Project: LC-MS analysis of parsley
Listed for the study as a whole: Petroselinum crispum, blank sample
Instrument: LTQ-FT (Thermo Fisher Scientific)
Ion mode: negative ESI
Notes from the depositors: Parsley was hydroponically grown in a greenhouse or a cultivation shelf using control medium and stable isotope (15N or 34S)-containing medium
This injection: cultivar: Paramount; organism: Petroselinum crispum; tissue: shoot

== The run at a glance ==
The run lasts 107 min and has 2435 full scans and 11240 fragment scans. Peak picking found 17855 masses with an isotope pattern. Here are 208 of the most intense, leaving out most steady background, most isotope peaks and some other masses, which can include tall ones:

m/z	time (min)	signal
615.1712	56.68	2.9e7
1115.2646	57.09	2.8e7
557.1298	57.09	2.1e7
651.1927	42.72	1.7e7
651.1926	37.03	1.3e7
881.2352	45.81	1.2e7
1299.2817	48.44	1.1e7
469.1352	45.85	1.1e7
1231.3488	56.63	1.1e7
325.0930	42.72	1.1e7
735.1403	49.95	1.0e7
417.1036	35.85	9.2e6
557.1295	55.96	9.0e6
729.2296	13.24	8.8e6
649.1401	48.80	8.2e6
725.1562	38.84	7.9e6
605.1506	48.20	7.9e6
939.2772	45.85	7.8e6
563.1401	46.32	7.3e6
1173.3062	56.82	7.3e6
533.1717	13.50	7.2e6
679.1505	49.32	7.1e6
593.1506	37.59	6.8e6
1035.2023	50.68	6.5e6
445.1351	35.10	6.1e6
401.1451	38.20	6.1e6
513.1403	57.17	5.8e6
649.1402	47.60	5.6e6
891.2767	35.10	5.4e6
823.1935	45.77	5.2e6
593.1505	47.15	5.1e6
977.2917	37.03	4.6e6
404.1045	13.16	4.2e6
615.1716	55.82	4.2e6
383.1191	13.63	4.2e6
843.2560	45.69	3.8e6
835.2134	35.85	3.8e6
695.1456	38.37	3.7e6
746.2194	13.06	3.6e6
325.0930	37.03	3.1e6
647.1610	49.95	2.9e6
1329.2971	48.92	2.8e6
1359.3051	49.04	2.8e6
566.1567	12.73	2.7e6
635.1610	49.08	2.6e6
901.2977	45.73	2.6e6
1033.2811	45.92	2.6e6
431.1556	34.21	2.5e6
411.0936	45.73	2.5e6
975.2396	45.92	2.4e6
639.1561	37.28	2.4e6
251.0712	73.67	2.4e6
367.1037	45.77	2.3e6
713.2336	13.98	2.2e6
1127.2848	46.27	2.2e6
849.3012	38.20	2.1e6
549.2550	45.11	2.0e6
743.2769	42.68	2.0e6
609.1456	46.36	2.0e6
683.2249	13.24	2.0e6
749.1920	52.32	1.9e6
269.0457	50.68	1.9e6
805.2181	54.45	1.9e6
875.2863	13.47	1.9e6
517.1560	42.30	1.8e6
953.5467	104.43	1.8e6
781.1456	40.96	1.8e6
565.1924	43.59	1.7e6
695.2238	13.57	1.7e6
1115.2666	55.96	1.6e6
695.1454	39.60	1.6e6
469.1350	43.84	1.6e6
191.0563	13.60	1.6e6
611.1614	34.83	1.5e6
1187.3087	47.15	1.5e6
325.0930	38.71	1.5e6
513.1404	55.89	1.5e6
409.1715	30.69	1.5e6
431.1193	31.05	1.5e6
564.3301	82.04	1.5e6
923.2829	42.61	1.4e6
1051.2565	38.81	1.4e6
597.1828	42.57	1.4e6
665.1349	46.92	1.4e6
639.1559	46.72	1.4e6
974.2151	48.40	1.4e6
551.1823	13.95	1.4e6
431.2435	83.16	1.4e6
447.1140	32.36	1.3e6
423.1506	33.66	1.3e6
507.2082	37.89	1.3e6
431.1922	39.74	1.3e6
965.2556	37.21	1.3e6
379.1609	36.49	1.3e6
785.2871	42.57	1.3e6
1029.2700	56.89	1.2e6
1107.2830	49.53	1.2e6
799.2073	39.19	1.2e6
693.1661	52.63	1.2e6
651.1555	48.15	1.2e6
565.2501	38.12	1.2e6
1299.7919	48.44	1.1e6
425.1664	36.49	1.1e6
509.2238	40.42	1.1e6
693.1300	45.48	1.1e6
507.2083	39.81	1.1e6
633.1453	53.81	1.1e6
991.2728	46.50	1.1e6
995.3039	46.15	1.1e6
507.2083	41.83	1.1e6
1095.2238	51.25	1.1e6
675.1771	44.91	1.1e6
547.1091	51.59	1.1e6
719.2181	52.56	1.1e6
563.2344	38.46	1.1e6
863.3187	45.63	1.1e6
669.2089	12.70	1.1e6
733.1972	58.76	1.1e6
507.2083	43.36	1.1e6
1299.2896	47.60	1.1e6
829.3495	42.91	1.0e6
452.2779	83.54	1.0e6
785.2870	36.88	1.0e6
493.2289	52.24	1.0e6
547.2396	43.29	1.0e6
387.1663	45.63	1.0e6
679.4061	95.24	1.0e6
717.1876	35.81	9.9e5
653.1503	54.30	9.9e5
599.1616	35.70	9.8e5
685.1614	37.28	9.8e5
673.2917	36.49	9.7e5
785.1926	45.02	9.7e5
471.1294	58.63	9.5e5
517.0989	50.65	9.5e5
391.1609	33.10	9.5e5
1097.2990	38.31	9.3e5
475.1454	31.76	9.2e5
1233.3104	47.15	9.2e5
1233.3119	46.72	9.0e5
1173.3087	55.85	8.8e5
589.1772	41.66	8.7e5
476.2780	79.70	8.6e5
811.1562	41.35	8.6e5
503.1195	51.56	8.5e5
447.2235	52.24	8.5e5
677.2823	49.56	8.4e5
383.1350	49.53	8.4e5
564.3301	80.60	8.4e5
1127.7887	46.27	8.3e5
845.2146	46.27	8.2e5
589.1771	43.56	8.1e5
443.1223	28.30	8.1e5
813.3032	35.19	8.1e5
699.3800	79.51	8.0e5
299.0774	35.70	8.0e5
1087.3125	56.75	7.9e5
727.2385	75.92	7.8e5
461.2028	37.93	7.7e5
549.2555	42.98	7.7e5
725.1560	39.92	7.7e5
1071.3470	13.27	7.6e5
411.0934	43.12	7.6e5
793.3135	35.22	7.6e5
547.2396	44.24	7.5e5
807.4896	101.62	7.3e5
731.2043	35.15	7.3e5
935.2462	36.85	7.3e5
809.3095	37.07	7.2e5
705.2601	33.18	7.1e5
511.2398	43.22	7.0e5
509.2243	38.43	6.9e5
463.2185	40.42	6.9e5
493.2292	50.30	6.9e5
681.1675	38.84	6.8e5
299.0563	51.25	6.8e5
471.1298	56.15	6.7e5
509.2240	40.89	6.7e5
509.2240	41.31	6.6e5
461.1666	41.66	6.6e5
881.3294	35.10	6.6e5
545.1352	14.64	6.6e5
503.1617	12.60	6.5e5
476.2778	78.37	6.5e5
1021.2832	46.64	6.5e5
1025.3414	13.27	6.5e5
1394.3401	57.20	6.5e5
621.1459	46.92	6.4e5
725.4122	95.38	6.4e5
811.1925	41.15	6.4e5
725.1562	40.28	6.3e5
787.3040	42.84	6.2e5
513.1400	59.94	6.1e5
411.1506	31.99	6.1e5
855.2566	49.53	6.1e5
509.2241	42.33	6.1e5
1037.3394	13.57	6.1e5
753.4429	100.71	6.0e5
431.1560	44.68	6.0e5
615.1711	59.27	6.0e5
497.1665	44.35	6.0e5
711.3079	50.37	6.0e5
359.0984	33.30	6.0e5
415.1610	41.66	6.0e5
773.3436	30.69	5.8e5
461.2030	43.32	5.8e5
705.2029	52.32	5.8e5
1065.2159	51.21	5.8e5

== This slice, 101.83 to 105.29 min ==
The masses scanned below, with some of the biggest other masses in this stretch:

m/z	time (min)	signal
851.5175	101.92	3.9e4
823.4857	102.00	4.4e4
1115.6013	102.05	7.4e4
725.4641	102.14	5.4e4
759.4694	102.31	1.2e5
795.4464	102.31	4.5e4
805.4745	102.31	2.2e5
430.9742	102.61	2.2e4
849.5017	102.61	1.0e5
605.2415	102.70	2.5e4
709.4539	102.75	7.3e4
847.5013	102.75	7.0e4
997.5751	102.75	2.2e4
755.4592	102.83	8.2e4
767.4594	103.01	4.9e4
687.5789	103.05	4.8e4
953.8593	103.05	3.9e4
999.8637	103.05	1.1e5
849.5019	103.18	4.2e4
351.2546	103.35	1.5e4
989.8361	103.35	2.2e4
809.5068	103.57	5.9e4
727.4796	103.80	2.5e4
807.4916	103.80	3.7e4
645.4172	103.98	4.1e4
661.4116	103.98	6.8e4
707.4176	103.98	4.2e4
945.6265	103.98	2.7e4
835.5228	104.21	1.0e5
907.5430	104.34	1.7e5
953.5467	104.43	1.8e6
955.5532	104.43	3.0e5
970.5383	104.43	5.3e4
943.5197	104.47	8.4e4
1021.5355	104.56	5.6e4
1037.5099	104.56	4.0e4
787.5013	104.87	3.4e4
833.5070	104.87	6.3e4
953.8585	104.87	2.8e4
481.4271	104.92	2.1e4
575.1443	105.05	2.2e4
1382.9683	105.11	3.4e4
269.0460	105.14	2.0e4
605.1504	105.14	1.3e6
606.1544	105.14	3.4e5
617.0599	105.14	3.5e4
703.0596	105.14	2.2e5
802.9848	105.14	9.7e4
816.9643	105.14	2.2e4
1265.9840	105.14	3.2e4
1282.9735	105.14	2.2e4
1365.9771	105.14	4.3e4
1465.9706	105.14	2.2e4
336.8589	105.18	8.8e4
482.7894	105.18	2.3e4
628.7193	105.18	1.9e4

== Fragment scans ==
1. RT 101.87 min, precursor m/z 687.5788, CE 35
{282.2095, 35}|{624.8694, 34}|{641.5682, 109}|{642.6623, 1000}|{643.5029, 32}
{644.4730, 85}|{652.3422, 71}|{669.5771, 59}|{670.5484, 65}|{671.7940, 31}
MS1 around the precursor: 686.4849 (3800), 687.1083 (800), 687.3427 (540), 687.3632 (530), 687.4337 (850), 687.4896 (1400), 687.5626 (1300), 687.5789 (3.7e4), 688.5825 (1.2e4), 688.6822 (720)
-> Reads as inorganic or metal-containing ion.

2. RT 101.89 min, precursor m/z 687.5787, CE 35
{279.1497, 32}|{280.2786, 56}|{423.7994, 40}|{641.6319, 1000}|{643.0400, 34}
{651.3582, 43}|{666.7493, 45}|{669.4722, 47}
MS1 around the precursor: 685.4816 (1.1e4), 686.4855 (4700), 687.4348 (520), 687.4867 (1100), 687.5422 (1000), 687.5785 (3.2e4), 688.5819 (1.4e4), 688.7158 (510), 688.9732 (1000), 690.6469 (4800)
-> Reads as inorganic or metal-containing ion. A better scan would help confirm this.

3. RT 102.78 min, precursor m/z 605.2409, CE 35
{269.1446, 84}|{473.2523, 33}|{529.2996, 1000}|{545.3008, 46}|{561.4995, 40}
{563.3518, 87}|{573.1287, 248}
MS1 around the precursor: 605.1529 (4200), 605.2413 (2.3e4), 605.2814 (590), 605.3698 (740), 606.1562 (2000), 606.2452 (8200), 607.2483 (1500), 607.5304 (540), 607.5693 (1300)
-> Ranked ion formulas (unconfirmed): C33H38FN4O2S2- 0.08. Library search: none.

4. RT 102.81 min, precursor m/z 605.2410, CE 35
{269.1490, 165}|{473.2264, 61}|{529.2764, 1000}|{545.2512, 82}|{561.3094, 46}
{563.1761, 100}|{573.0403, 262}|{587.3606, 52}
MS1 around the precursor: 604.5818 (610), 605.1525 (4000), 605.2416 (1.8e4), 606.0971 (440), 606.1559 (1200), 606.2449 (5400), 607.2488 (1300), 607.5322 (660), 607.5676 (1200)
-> Ranked ion formulas (unconfirmed): C33H35F2N4O3S- 0.15. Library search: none.

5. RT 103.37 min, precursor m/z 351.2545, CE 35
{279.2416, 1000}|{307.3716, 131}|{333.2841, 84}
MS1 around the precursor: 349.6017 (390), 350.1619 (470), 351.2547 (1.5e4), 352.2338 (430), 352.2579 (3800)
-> Ion formula probably C21H35O4-. A better scan would help confirm this. Much of the strong signal is not assigned to this ion.

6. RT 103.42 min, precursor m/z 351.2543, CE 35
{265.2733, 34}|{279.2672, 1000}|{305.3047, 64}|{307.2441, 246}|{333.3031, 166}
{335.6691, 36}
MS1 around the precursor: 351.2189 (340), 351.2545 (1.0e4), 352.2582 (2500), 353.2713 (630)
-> Ion formula probably C21H35O4-.

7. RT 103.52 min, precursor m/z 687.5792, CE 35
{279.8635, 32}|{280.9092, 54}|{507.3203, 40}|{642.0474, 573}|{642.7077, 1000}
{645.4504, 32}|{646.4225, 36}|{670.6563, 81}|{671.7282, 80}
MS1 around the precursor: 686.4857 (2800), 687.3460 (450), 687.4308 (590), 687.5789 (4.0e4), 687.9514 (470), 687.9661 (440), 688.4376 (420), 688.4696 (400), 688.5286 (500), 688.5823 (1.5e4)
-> Reads as inorganic or metal-containing ion. A better scan would help confirm this.

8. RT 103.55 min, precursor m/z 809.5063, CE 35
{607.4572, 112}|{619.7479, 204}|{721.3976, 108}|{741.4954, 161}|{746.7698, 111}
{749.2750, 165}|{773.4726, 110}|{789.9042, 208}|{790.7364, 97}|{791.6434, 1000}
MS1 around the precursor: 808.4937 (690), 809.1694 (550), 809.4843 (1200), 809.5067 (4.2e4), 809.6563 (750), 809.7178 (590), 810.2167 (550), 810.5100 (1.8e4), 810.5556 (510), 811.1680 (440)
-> Ion formula probably C44H73O13-. Much of the strong signal is not assigned to this ion.

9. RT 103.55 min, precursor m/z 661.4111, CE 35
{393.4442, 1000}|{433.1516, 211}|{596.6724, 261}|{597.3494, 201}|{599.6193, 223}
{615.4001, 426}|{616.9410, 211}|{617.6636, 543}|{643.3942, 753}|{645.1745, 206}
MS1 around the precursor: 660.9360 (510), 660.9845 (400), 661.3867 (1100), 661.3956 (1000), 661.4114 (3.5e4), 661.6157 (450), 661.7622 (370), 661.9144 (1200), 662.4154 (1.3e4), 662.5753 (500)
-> Ion formula probably C41H57O7-. Much of the strong signal is not assigned to this ion.

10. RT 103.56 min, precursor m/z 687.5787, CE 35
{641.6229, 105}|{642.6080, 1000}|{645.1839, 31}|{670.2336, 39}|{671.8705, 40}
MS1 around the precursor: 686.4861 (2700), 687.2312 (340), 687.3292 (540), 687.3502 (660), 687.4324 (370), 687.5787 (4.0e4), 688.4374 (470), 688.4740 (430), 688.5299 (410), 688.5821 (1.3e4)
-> Reads as inorganic or metal-containing ion. A better scan would help confirm this.

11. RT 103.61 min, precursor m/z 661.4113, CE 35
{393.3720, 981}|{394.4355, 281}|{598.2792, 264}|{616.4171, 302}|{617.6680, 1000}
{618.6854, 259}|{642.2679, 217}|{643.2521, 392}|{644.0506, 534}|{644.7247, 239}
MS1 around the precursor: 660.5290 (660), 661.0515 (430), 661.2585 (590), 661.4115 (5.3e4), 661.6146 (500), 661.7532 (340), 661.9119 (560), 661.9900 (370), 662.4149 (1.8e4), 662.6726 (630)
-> Ion formula probably C41H57O7-. A better scan would help confirm this. Much of the strong signal is not assigned to this ion.

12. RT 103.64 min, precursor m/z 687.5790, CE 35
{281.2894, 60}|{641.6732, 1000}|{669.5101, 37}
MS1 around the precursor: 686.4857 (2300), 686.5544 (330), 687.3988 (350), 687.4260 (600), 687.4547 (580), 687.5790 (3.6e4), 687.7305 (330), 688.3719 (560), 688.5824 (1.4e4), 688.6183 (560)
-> Reads as inorganic or metal-containing ion. A better scan would help confirm this.

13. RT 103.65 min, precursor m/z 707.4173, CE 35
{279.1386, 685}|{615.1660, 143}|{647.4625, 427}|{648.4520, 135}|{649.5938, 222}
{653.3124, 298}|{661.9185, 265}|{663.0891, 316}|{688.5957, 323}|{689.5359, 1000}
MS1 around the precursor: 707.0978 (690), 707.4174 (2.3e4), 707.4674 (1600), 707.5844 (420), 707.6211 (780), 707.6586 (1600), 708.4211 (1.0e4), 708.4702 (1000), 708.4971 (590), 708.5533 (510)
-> Ion formula probably C42H59O9-. Another ion of the same compound would help confirm this. Much of the strong signal is not assigned to this ion.

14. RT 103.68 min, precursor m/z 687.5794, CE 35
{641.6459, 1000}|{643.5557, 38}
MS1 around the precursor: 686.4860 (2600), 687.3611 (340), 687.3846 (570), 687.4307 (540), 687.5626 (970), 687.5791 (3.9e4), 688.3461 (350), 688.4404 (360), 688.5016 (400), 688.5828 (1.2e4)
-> Reads as inorganic or metal-containing ion. A better scan would help confirm this.

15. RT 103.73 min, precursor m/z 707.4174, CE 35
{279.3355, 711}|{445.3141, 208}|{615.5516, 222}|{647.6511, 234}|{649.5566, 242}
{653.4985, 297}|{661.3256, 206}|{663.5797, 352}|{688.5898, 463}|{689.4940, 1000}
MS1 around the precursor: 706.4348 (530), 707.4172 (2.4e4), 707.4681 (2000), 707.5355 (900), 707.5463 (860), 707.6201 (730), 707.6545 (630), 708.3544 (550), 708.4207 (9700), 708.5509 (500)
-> Ion formula probably C42H59O9-. Another ion of the same compound would help confirm this. Much of the strong signal is not assigned to this ion.

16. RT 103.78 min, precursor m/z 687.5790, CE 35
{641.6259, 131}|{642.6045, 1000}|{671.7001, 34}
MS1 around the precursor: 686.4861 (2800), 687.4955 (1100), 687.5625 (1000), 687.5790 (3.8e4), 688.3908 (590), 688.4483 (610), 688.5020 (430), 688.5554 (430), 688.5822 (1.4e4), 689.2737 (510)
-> Reads as inorganic or metal-containing ion.

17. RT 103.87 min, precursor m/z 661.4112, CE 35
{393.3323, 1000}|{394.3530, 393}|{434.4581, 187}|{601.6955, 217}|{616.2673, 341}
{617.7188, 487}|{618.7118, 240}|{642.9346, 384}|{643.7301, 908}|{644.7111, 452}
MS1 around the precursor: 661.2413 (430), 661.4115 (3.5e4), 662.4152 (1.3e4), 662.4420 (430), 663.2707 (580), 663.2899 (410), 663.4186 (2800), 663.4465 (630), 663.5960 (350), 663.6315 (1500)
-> Ion formula probably C41H57O7-. A better scan would help confirm this. Much of the strong signal is not assigned to this ion.

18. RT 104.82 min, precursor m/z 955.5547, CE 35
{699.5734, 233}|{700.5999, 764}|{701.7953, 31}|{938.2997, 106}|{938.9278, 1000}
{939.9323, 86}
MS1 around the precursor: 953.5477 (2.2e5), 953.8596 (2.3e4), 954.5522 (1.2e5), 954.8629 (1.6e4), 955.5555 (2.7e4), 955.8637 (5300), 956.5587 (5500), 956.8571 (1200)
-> Ion formula probably C50H84O15P-. Much of the strong signal is not assigned to this ion.

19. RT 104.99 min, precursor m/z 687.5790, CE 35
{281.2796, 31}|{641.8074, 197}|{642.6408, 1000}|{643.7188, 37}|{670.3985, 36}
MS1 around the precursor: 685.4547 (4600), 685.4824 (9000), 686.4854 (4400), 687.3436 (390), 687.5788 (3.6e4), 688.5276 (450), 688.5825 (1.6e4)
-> Reads as inorganic or metal-containing ion.

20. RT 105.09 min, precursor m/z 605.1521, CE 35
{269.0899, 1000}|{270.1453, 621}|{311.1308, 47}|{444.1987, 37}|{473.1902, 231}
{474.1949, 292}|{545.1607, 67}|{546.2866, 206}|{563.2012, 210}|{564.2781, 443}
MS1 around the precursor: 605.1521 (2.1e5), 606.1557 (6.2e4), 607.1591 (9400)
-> Ion formula probably C28H29O15-. A better scan would help confirm this.

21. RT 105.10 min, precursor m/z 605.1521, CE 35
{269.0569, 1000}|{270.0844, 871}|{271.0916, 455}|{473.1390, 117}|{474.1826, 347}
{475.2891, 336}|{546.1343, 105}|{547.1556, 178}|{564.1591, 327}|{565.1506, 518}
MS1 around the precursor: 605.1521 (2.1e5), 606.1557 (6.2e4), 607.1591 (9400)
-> Ion formula probably C28H29O15-. A better scan would help confirm this. Much of the strong signal is not assigned to this ion.

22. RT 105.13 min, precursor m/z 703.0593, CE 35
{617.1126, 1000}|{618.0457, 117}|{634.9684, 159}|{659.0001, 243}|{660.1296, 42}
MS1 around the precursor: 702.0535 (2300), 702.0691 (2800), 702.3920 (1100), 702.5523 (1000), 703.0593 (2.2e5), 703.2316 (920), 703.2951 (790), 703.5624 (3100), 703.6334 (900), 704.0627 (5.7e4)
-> Formula: undetermined. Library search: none.

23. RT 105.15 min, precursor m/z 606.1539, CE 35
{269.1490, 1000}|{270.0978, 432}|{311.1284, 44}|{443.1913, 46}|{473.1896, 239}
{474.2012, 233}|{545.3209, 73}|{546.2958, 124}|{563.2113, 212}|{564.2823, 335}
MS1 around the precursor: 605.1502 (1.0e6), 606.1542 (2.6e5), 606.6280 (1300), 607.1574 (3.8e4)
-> Ion formula probably C28H29O15-. The selected precursor is its M+1 isotope peak.

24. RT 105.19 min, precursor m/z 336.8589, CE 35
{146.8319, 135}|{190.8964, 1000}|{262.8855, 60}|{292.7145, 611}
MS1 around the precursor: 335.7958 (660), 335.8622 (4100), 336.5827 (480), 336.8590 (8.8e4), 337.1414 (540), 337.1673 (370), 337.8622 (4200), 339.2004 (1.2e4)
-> Reads as inorganic or metal-containing ion.

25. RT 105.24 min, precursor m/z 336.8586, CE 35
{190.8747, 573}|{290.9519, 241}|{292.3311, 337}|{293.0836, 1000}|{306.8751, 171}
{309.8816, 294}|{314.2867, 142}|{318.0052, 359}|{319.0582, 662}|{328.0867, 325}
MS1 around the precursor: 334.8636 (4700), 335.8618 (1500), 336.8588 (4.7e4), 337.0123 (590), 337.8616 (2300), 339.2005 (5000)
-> Reads as inorganic or metal-containing ion. A better scan would help confirm this.

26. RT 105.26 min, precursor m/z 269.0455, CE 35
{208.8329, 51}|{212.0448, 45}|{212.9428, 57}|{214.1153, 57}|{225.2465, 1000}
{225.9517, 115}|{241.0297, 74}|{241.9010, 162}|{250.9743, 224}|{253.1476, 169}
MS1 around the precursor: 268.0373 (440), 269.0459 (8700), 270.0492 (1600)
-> Ion formula probably C15H9O5-. Much of the strong signal is not assigned to this ion.

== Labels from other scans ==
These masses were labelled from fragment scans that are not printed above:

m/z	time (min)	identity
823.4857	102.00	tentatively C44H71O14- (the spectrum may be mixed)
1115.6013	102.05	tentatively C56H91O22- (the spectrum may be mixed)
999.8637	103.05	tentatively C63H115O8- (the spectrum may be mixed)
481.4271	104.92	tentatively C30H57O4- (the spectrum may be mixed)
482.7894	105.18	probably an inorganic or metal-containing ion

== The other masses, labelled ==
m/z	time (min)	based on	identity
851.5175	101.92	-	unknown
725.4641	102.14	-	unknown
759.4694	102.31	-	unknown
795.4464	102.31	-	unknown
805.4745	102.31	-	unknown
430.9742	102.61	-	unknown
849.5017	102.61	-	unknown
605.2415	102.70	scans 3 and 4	unknown
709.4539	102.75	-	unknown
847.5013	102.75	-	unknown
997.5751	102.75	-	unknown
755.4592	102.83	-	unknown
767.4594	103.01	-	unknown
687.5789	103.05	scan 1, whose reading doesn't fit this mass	unknown
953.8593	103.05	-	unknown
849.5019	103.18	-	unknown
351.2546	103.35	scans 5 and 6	tentatively C21H35O4- (the spectrum may be mixed)
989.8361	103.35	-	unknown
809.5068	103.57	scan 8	tentatively C44H73O13- (the spectrum may be mixed)
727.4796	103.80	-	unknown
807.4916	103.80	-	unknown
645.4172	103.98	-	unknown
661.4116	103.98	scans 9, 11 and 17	tentatively C41H57O7- (the spectrum may be mixed)
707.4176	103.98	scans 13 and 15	tentatively C42H59O9- (the spectrum may be mixed)
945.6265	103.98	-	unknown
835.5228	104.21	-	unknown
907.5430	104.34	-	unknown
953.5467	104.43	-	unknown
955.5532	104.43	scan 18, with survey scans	probably an isotope peak of 953.5467, and not the ion that its scan alone suggests
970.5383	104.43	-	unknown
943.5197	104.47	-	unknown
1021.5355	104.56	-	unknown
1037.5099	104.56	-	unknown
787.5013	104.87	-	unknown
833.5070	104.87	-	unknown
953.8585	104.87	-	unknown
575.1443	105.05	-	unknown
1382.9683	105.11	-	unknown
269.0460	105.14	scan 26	tentatively C15H9O5- (the spectrum may be mixed)
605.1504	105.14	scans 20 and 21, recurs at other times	tentatively C28H29O15- (perhaps background, or a peak's tail)
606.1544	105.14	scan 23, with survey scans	probably an isotope peak of 605.1504
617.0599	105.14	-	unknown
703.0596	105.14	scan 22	unknown
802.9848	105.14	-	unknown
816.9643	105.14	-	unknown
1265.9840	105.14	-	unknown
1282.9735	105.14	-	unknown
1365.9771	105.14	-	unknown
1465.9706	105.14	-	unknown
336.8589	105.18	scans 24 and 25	probably an inorganic or metal-containing ion
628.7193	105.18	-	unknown